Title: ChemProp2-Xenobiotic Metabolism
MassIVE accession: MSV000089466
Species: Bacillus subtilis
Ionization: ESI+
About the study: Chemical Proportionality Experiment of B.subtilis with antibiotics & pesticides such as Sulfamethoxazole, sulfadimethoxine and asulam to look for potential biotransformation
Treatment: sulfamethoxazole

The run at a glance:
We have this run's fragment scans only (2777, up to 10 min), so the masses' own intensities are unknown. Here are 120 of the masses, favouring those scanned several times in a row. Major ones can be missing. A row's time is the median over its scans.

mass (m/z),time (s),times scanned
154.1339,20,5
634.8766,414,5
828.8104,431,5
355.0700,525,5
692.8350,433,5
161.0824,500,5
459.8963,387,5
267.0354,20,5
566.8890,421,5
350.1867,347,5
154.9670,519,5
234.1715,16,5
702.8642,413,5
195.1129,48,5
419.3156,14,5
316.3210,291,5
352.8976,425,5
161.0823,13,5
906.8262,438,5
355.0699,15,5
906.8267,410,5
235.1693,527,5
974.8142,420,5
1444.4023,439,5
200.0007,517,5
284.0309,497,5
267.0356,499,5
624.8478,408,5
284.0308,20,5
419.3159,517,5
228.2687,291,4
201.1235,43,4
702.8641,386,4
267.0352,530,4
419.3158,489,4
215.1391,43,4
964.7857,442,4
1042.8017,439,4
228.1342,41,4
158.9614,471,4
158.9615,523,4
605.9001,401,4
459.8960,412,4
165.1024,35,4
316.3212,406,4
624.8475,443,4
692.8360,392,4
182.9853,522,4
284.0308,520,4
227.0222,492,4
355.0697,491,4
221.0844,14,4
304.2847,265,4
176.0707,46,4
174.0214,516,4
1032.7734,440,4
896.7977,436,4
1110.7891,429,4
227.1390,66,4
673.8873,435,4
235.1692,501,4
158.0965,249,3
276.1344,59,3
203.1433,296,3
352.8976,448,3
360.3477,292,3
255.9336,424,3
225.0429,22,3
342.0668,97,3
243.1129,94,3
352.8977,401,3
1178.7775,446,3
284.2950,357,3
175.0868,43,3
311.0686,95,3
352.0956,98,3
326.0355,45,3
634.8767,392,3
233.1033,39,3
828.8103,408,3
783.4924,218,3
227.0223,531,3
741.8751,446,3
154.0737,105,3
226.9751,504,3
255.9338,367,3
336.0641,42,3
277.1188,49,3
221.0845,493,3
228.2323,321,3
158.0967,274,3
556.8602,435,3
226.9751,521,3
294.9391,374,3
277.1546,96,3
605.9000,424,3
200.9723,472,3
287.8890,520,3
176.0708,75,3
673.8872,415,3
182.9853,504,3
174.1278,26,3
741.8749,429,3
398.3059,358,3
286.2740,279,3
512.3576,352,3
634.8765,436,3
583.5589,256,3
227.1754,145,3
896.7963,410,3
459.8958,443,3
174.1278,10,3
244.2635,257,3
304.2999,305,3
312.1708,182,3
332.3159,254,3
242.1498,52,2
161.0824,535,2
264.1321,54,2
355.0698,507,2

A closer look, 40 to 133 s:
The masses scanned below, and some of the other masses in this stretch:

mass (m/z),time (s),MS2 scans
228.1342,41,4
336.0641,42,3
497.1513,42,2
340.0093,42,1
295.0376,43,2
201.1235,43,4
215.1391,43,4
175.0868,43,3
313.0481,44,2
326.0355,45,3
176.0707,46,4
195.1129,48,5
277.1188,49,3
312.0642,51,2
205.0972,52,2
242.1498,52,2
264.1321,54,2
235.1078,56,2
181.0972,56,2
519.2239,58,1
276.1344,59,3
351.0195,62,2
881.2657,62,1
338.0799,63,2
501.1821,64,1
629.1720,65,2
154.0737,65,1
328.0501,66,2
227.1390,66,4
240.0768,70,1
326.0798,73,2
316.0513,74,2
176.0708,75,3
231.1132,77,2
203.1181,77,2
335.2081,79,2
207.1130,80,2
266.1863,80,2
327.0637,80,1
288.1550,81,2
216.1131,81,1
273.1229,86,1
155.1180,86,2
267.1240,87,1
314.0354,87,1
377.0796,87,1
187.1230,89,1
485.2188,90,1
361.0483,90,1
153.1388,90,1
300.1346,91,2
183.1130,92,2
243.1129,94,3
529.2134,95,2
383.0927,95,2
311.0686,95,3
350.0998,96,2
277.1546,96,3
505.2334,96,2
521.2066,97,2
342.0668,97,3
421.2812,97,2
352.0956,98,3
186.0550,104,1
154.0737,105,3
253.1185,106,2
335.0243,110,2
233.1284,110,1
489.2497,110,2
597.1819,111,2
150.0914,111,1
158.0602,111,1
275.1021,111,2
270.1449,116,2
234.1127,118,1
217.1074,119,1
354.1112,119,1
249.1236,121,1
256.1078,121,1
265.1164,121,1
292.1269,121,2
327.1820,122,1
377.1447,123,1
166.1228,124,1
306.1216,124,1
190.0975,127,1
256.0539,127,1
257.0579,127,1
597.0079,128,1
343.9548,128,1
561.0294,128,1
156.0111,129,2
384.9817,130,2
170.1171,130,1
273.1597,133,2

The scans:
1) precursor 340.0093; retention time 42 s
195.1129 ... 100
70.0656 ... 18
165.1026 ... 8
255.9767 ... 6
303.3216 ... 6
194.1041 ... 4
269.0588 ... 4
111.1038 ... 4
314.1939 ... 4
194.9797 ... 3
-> Low-mass fragments fit 70.0656 C4H8N+. Commonly read as 70.0656 (proline immonium), though other structures fit.

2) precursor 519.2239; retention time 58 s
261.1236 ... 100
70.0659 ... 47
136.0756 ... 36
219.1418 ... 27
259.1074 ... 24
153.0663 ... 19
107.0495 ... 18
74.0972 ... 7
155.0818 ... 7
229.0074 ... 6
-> The ion is C28H31N4O6+. Estimated probability 0.95. Class: Carboxylic acids and derivatives.
Annotated peaks: 70.0659: C4H8N+; 74.0972: C4H12N+; 107.0495: C7H7O+; 136.0756: C8H10NO+; 153.0663: C7H9N2O2+; 155.0818: C7H11N2O2+; 259.1074: C14H15N2O3+; 261.1236: C14H17N2O3+

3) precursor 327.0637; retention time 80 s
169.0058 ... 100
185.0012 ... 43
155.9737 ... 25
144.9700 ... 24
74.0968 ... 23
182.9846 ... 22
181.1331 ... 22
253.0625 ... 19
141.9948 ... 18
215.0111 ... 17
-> Precursor loses C2H2O3 to 253.0625. Low-mass fragments fit 74.0968 C4H12N+.

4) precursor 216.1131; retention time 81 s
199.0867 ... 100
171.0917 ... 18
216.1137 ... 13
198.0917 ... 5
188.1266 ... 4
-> C12H14N3O+; most likely C12H13N3O as [M+H]+. No structure assigned. Estimated probability 0.76.
Annotated peaks: 171.0917: C11H11N2+ (loss of CH3NO); 199.0867: C12H11N2O+ (loss of NH3); 216.1137: C12H14N3O+ (precursor)

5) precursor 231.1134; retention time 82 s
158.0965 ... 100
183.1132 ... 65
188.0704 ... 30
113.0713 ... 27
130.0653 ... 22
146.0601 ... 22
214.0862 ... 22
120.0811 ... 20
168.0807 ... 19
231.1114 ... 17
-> Tentative: Tetrahydroharman-3-carboxylic acid (C13H14N2O2, [M+H]+), CC1NC(C(=O)O)Cc2c1[nH]c1ccccc21, or a close isomer.
Annotated peaks: 130.0653: C9H8N+ (loss of C4H7NO2); 146.0601: C9H8NO+ (loss of C4H7NO); 158.0965: C11H12N+ (loss of C2H3NO2); 168.0807: C12H10N+ (loss of CH5NO2); 188.0704: C11H10NO2+ (loss of C2H5N); 214.0862: C13H12NO2+ (loss of NH3); 231.1114: C13H15N2O2+ (precursor)

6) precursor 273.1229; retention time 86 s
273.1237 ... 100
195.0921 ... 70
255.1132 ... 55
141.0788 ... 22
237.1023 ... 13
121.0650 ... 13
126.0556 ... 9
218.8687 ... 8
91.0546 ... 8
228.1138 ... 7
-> Ion formula probably C15H17N2O3+. Estimated probability 0.61.
Ranked candidates for C15H16N2O3 [M+H]+: 0.41 4-(9H-Pyrido[3,4-b]indol-1-yl)-1,2,4-butanetriol, OCC(O)CC(O)c1nccc2c1[nH]c1ccccc12; 0.59 something else
Annotated peaks: 91.0546: C7H7+ (loss of C8H10N2O3); 121.0650: C8H9O+ (loss of C7H8N2O2); 126.0556: C6H8NO2+ (loss of C9H9NO); 195.0921: C13H11N2+ (loss of C2H6O3); 237.1023: C15H13N2O+ (loss of 2 H2O); 255.1132: C15H15N2O2+ (loss of H2O); 273.1237: C15H17N2O3+ (precursor)

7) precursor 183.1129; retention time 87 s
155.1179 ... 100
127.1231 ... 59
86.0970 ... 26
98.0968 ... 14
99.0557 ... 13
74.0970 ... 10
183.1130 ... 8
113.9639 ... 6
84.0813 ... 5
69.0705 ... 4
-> The ion is C9H15N2O2+. Estimated probability 0.97.
Ranked candidates for C9H14N2O2 [M+H]+: 0.22 Cyclo(dehydroala-Leu), C=C1NC(=O)C(CC(C)C)NC1=O; 0.04 Cyclo-(dehydroAla-Ile), C=C1NC(=O)C(C(C)CC)NC1=O; 0.74 something else
Annotated peaks: 69.0705: C5H9+ (loss of C4H6N2O2); 74.0970: C4H12N+ (loss of C5H3NO2); 84.0813: C5H10N+ (loss of C4H5NO2); 86.0970: C5H12N+ (loss of C4H3NO2); 98.0968: C6H12N+ (loss of C3H3NO2); 99.0557: C4H7N2O+ (loss of C5H8O); 127.1231: C7H15N2+ (loss of C2O2); 155.1179: C8H15N2O+ (loss of CO); 183.1130: C9H15N2O2+ (precursor)

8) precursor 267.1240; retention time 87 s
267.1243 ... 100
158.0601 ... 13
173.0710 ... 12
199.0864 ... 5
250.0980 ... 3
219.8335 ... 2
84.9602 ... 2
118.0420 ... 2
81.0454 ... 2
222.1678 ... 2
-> The ion is C15H15N4O+. Estimated probability 0.94.
Ranked candidates for C15H14N4O [M+H]+: 0.18 2-[2-(1H-imidazol-5-yl)ethyliminomethyl]quinolin-8-ol, Oc1cccc2ccc(C=NCCc3cnc[nH]3)nc12; 0.82 something else
Annotated peaks: 81.0454: C4H5N2+ (loss of C11H10N2O); 118.0420: C8H6O+•; 158.0601: C10H8NO+ (loss of C5H7N3); 173.0710: C10H9N2O+ (loss of C5H6N2); 199.0864: C12H11N2O+ (loss of C3H4N2); 250.0980: C15H12N3O+ (loss of NH3); 267.1243: C15H15N4O+ (precursor)

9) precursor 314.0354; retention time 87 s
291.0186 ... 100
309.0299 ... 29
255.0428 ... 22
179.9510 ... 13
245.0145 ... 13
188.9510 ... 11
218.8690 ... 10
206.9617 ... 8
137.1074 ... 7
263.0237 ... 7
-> No annotation.

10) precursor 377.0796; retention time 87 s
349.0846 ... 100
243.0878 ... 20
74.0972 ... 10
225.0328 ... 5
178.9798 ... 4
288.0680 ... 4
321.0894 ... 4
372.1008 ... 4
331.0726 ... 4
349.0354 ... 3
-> Tentative formulas, best first: C17H20Cl2N2NaO2+, score 0.16. Precursor loses CO to 349.0846.

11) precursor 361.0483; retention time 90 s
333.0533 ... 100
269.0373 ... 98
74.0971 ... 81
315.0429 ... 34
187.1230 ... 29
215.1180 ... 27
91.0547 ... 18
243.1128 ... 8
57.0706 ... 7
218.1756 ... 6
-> Precursor loses CO to 333.0533, CH2O2 to 315.0429. Low-mass fragments fit 91.0547 C7H7+. Commonly read as 91.0547 (benzyl or tropylium), though other structures fit.

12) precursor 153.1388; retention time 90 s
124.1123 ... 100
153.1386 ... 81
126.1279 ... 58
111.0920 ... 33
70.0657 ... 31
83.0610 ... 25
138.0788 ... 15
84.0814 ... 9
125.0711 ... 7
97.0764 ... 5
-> The ion is C9H17N2+. Estimated probability 0.98.
Annotated peaks: 70.0657: C4H8N+ (loss of C5H9N); 83.0610: C4H7N2+ (loss of C5H10); 84.0814: C5H10N+ (loss of C4H7N); 97.0764: C5H9N2+ (loss of C4H8); 111.0920: C6H11N2+ (loss of C3H6); 124.1123: C8H14N+ (loss of CH3N); 126.1279: C8H16N+ (loss of HCN); 153.1386: C9H17N2+ (precursor)

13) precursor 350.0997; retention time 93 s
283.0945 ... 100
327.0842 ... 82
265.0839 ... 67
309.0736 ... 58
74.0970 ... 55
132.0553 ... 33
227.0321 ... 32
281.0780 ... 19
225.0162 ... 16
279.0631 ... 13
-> No confident match or formula.

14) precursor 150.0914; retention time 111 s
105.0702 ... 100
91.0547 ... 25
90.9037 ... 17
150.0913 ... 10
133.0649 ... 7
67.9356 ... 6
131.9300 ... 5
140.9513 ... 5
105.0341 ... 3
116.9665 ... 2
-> The ion is C9H12NO+. Estimated probability 1.00.
Annotated peaks: 91.0547: C7H7+ (loss of C2H5NO); 105.0702: C8H9+ (loss of CH3NO); 133.0649: C9H9O+ (loss of NH3); 150.0913: C9H12NO+ (precursor)

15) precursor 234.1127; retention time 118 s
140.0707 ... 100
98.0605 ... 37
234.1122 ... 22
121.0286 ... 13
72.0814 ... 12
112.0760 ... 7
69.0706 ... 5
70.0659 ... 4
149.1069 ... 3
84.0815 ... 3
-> C13H16NO3+; most likely C13H15NO3 as [M+H]+. No structure assigned. Estimated probability 0.86.
Annotated peaks: 69.0706: C5H9+ (loss of C8H7NO3); 72.0814: C4H10N+ (loss of C9H6O3); 98.0605: C5H8NO+ (loss of C8H8O2); 112.0760: C6H10NO+ (loss of C7H6O2); 121.0286: C7H5O2+ (loss of C6H11NO); 140.0707: C7H10NO2+ (loss of C6H6O); 234.1122: C13H16NO3+ (precursor)

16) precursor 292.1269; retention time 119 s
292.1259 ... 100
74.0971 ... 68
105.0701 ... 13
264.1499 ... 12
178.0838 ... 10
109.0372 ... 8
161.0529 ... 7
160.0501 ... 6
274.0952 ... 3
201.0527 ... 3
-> The ion is C12H19N3NaO4+. This ion alone may not settle the call. Estimated probability 0.93.
Annotated peaks: 74.0971: C4H12N+; 105.0701: C8H9+ (loss of C4H10N3NaO4); 109.0372: C3H6N2NaO+ (loss of C9H13NO3); 160.0501: C8H6N3O+; 161.0529: C3H10N2NaO4+ (loss of C9H9N); 178.0838: C8H13NNaO2+ (loss of C4H6N2O2); 201.0527: C10H10NaO3+ (loss of C2H9N3O); 292.1259: C12H19N3NaO4+ (precursor)

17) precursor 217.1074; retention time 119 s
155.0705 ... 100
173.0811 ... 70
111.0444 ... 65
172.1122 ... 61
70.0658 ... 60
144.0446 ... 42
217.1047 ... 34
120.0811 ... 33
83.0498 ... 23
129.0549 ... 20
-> Low-mass fragments fit 173.0811 C8H13O4+, 155.0705 C8H11O3+, 129.0549 C6H9O3+, 120.0811 C8H10N+, 111.0444 C6H7O2+. Commonly read as 120.0811 (phenylalanine immonium), though other structures fit.

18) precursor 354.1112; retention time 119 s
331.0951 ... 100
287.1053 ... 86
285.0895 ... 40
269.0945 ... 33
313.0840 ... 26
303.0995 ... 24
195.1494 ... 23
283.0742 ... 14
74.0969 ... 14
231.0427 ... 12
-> Low-mass fragments fit 74.0969 C4H12N+.

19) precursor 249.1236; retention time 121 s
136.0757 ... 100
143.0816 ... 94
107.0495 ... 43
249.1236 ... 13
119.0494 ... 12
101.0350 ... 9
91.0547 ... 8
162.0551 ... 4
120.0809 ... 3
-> [M+H]+ of C13H16N2O3; best candidate, uncertain: 5-[(4-hydroxyphenyl)methyl]-3-propylimidazolidine-2,4-dione, CCCN1C(=O)NC(Cc2ccc(O)cc2)C1=O. Estimated probability 0.68.
Ranked candidates for C13H16N2O3 [M+H]+: 0.68 5-[(4-hydroxyphenyl)methyl]-3-propylimidazolidine-2,4-dione, CCCN1C(=O)NC(Cc2ccc(O)cc2)C1=O; 0.32 something else
Annotated peaks: 91.0547: C7H7+ (loss of C6H10N2O3); 101.0350: C3H5N2O2+ (loss of C10H12O); 107.0495: C7H7O+ (loss of C6H10N2O2); 119.0494: C8H7O+ (loss of C5H10N2O2); 136.0757: C8H10NO+ (loss of C5H7NO2); 143.0816: C6H11N2O2+ (loss of C7H6O); 249.1236: C13H17N2O3+ (precursor)

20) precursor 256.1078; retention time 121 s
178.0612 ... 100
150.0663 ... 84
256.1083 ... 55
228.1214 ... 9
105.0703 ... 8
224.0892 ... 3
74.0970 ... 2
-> C14H14N3O2+; most likely C14H13N3O2 as [M+H]+. No structure assigned. A better scan would help confirm this. Estimated probability 0.86.
Annotated peaks: 105.0703: C8H9+ (loss of C6H5N3O2); 150.0663: C7H8N3O+ (loss of C7H6O); 178.0612: C8H8N3O2+ (loss of C6H6); 256.1083: C14H14N3O2+ (precursor)

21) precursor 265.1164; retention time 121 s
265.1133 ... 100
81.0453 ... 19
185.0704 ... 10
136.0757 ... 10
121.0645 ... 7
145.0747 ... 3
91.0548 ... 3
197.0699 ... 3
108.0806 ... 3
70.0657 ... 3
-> Low-mass fragments fit 136.0757 C8H10NO+, 108.0806 C7H10N+, 91.0548 C7H7+, 70.0657 C4H8N+. Commonly read as 136.0757 (tyrosine immonium), 91.0548 (benzyl or tropylium), 70.0657 (proline immonium), though other structures fit.

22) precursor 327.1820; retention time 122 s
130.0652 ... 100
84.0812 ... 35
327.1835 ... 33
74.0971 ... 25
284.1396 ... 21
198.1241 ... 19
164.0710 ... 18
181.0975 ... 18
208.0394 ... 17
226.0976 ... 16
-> Ion formula probably C18H23N4O2+. A better scan would help confirm this. Estimated probability 0.68.
Annotated peaks: 74.0971: C4H12N+; 84.0812: C5H10N+; 130.0652: C9H8N+ (loss of C9H15N3O2); 164.0710: C9H10NO2+ (loss of C9H13N3); 181.0975: C9H13N2O2+ (loss of C9H10N2); 198.1241: C9H16N3O2+ (loss of C9H7N); 226.0976: C13H12N3O+ (loss of C5H11NO); 284.1396: C16H18N3O2+ (loss of C2H5N); 327.1835: C18H23N4O2+ (precursor)

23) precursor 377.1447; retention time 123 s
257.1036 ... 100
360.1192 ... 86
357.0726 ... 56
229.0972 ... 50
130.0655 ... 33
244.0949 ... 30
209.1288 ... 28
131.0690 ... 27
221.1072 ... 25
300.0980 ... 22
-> [M+H]+ of C17H20N4O6; best candidate, uncertain: Riboflavin, Cc1cc2nc3c(=O)[nH]c(=O)nc-3n(CC(O)C(O)C(O)CO)c2cc1C. Estimated probability 0.66. Class: Pteridines and derivatives.
Ranked candidates for C17H20N4O6 [M+H]+: 0.66 Riboflavin, Cc1cc2nc3c(=O)[nH]c(=O)nc-3n(CC(O)C(O)C(O)CO)c2cc1C; 0.07 Cc1cc(CC(O)C(O)C(O)CO)c2nc3[nH]c(=O)[nH]c(=O)c3nc2c1C; 0.27 something else
Annotated peaks: 130.0655: C9H8N+; 209.1288: C11H17N2O2+ (loss of C6H4N2O4); 221.1072: C15H13N2+ (loss of C2H8N2O6); 229.0972: C13H13N2O2+ (loss of C4H8N2O4); 244.0949: C11H16O6+•; 257.1036: C13H13N4O2+ (loss of C4H8O4); 300.0980: C15H14N3O4+ (loss of C2H7NO2); 360.1192: C17H18N3O6+ (loss of NH3)

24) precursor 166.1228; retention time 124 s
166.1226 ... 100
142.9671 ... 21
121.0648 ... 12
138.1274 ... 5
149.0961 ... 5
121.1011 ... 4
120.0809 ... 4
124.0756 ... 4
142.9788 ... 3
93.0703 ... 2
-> The ion is C10H16NO+. Estimated probability 0.99.
Annotated peaks: 93.0703: C7H9+ (loss of C3H7NO); 120.0809: C8H10N+ (loss of C2H6O); 121.0648: C8H9O+ (loss of C2H7N); 121.1011: C9H13+ (loss of CH3NO); 124.0756: C7H10NO+ (loss of C3H6); 138.1274: C9H16N+ (loss of CO); 149.0961: C10H13O+ (loss of NH3); 166.1226: C10H16NO+ (precursor)

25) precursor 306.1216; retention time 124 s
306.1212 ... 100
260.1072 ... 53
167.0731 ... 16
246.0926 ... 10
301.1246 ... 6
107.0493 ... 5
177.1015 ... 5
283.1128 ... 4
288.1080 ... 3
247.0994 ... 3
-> The ion is C16H17N3NaO2+. This ion alone may not settle the call.

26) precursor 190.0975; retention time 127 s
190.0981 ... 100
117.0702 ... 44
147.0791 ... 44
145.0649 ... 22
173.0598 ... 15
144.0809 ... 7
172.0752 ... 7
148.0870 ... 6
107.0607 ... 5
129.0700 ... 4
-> C10H12N3O+; most likely C10H11N3O as [M+H]+. No structure assigned. Estimated probability 0.99.
Annotated peaks: 107.0607: C6H7N2+ (loss of C4H5NO); 117.0702: C9H9+ (loss of CH3N3O); 147.0791: C8H9N3+•; 148.0870: C8H10N3+ (loss of C2H2O); 190.0981: C10H12N3O+ (precursor)

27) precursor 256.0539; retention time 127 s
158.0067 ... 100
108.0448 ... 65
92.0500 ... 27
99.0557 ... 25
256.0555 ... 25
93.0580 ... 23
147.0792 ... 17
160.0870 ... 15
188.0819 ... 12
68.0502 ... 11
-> Low-mass fragments fit 99.0557 C4H7N2O+, 92.0500 C6H6N+.

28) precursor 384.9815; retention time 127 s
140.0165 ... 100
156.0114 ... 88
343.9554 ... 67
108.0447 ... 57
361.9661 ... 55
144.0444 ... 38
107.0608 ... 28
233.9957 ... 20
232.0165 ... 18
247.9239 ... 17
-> Tentative formulas, best first: C15H11Cl2N2O4S+, score 0.41. Low-mass fragments fit 144.0444 C9H6NO+, 108.0447 C6H6NO+, 107.0608 C6H7N2+.

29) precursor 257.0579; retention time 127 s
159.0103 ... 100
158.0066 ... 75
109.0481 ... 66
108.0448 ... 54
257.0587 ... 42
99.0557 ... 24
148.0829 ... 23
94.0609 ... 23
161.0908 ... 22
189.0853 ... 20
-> Low-mass fragments fit 108.0448 C6H6NO+, 99.0557 C4H7N2O+.

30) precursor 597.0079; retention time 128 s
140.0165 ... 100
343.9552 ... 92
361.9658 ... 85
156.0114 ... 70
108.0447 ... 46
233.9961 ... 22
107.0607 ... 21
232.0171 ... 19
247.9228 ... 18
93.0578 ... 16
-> Low-mass fragments fit 108.0447 C6H6NO+, 107.0607 C6H7N2+.

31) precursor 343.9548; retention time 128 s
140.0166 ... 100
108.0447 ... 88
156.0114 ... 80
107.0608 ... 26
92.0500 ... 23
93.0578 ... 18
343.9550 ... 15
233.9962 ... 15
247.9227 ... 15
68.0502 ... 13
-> Tentative formulas, best first: C13H8Cl2NO4S+, score 0.08. Low-mass fragments fit 108.0447 C6H6NO+, 107.0608 C6H7N2+, 92.0500 C6H6N+.

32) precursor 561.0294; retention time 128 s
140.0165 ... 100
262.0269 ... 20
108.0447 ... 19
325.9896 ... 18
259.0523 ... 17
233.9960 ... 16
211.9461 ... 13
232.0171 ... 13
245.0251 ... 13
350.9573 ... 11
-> Low-mass fragments fit 108.0447 C6H6NO+.

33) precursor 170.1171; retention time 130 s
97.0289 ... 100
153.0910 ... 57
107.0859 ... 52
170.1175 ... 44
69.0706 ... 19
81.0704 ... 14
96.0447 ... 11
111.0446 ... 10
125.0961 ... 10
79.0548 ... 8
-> C9H16NO2+; most likely C9H15NO2 as [M+H]+. No structure assigned. Estimated probability 0.82.
Annotated peaks: 69.0706: C5H9+ (loss of C4H7NO2); 79.0548: C6H7+ (loss of C3H9NO2); 81.0704: C6H9+ (loss of C3H7NO2); 96.0447: C5H6NO+ (loss of C4H10O); 97.0289: C5H5O2+ (loss of C4H11N); 107.0859: C8H11+ (loss of CH5NO2); 111.0446: C6H7O2+ (loss of C3H9N); 125.0961: C8H13O+ (loss of CH3NO); 153.0910: C9H13O2+ (loss of NH3); 170.1175: C9H16NO2+ (precursor)

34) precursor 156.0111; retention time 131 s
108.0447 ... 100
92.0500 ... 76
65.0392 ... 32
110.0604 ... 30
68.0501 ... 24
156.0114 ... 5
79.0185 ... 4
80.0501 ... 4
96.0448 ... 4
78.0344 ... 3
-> The ion is C6H6NO2S+. Possibly formed in the source. Estimated probability 1.00.
Annotated peaks: 65.0392: C5H5+ (loss of CHNO2S); 68.0501: C4H6N+ (loss of C2O2S); 79.0185: C5H3O+ (loss of CH3NOS); 92.0500: C6H6N+ (loss of O2S); 108.0447: C6H6NO+ (loss of OS); 156.0114: C6H6NO2S+ (precursor)

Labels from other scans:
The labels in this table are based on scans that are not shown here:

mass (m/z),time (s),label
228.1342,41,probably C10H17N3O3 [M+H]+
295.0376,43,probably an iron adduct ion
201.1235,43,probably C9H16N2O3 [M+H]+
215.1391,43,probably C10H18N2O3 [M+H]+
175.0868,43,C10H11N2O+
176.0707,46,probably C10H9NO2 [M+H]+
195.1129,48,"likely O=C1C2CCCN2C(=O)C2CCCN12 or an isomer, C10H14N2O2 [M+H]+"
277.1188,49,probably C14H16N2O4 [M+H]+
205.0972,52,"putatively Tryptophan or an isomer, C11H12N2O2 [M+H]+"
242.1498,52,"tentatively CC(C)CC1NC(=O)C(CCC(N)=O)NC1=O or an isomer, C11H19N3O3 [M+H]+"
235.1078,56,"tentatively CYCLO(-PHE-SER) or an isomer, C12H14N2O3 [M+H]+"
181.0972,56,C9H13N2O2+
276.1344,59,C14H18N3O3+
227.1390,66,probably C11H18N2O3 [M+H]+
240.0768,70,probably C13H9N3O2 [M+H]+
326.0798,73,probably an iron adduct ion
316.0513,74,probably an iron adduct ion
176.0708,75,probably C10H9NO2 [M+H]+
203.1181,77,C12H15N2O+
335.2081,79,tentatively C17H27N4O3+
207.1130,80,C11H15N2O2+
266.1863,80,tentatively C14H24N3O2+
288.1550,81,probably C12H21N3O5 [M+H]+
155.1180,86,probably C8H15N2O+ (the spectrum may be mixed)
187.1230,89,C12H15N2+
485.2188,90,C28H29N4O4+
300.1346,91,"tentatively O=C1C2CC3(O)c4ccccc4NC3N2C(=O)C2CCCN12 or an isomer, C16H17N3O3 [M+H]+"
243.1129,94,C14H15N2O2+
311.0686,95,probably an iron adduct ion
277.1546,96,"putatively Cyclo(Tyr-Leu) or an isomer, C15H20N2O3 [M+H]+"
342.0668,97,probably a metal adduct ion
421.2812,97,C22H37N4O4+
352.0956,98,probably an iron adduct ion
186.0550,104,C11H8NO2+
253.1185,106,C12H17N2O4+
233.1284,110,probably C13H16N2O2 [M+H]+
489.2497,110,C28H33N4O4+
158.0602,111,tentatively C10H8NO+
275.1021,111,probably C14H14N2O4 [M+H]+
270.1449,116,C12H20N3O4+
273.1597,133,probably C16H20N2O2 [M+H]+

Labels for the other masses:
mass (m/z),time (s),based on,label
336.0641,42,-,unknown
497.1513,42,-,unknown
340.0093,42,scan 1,unknown
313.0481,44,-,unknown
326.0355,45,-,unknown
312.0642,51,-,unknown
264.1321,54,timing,probably [M+Na]+ of the molecule that gives 242.1498 (tentatively CC(C)CC1NC(=O)C(CCC(N)=O)NC1=O or an isomer)
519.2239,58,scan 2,C28H31N4O6+
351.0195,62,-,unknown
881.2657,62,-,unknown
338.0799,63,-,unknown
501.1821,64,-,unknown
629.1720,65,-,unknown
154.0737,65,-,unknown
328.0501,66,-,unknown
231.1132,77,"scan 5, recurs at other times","tentatively Tetrahydroharman-3-carboxylic acid or an isomer, C13H14N2O2 [M+H]+ (perhaps background, or a peak's tail)"
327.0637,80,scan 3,unknown
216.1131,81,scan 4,probably C12H13N3O [M+H]+
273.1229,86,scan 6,tentatively C15H17N2O3+
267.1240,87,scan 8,C15H15N4O+
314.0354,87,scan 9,unknown
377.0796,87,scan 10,unknown
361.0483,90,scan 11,unknown
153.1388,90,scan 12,C9H17N2+
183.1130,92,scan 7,C9H15N2O2+
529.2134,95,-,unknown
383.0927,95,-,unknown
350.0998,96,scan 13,unknown
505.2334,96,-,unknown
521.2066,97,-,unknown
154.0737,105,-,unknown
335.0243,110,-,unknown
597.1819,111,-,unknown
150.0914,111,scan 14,C9H12NO+
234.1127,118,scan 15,probably C13H15NO3 [M+H]+
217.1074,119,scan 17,unknown
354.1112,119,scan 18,unknown
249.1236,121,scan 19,"tentatively 5-[(4-hydroxyphenyl)methyl]-3-propylimidazolidine-2,4-dione, C13H16N2O3 [M+H]+"
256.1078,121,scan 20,probably C14H13N3O2 [M+H]+
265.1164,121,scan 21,unknown
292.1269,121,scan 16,probably C12H19N3NaO4+
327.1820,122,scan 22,tentatively C18H23N4O2+
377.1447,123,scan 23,"tentatively Riboflavin, C17H20N4O6 [M+H]+"
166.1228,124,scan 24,C10H16NO+
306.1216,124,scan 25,probably C16H17N3NaO2+
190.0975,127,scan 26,probably C10H11N3O [M+H]+
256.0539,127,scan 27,unknown
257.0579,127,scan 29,unknown
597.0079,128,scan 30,unknown
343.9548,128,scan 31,unknown
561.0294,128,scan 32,unknown
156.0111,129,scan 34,C6H6NO2S+
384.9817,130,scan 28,unknown
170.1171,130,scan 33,probably C9H15NO2 [M+H]+

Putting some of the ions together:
- At 52 s, 2 masses probably come from one molecule, tentatively CC(C)CC1NC(=O)C(CCC(N)=O)NC1=O or an isomer (C11H19N3O3): 242.1498 [M+H]+ and 264.1321 [M+Na]+.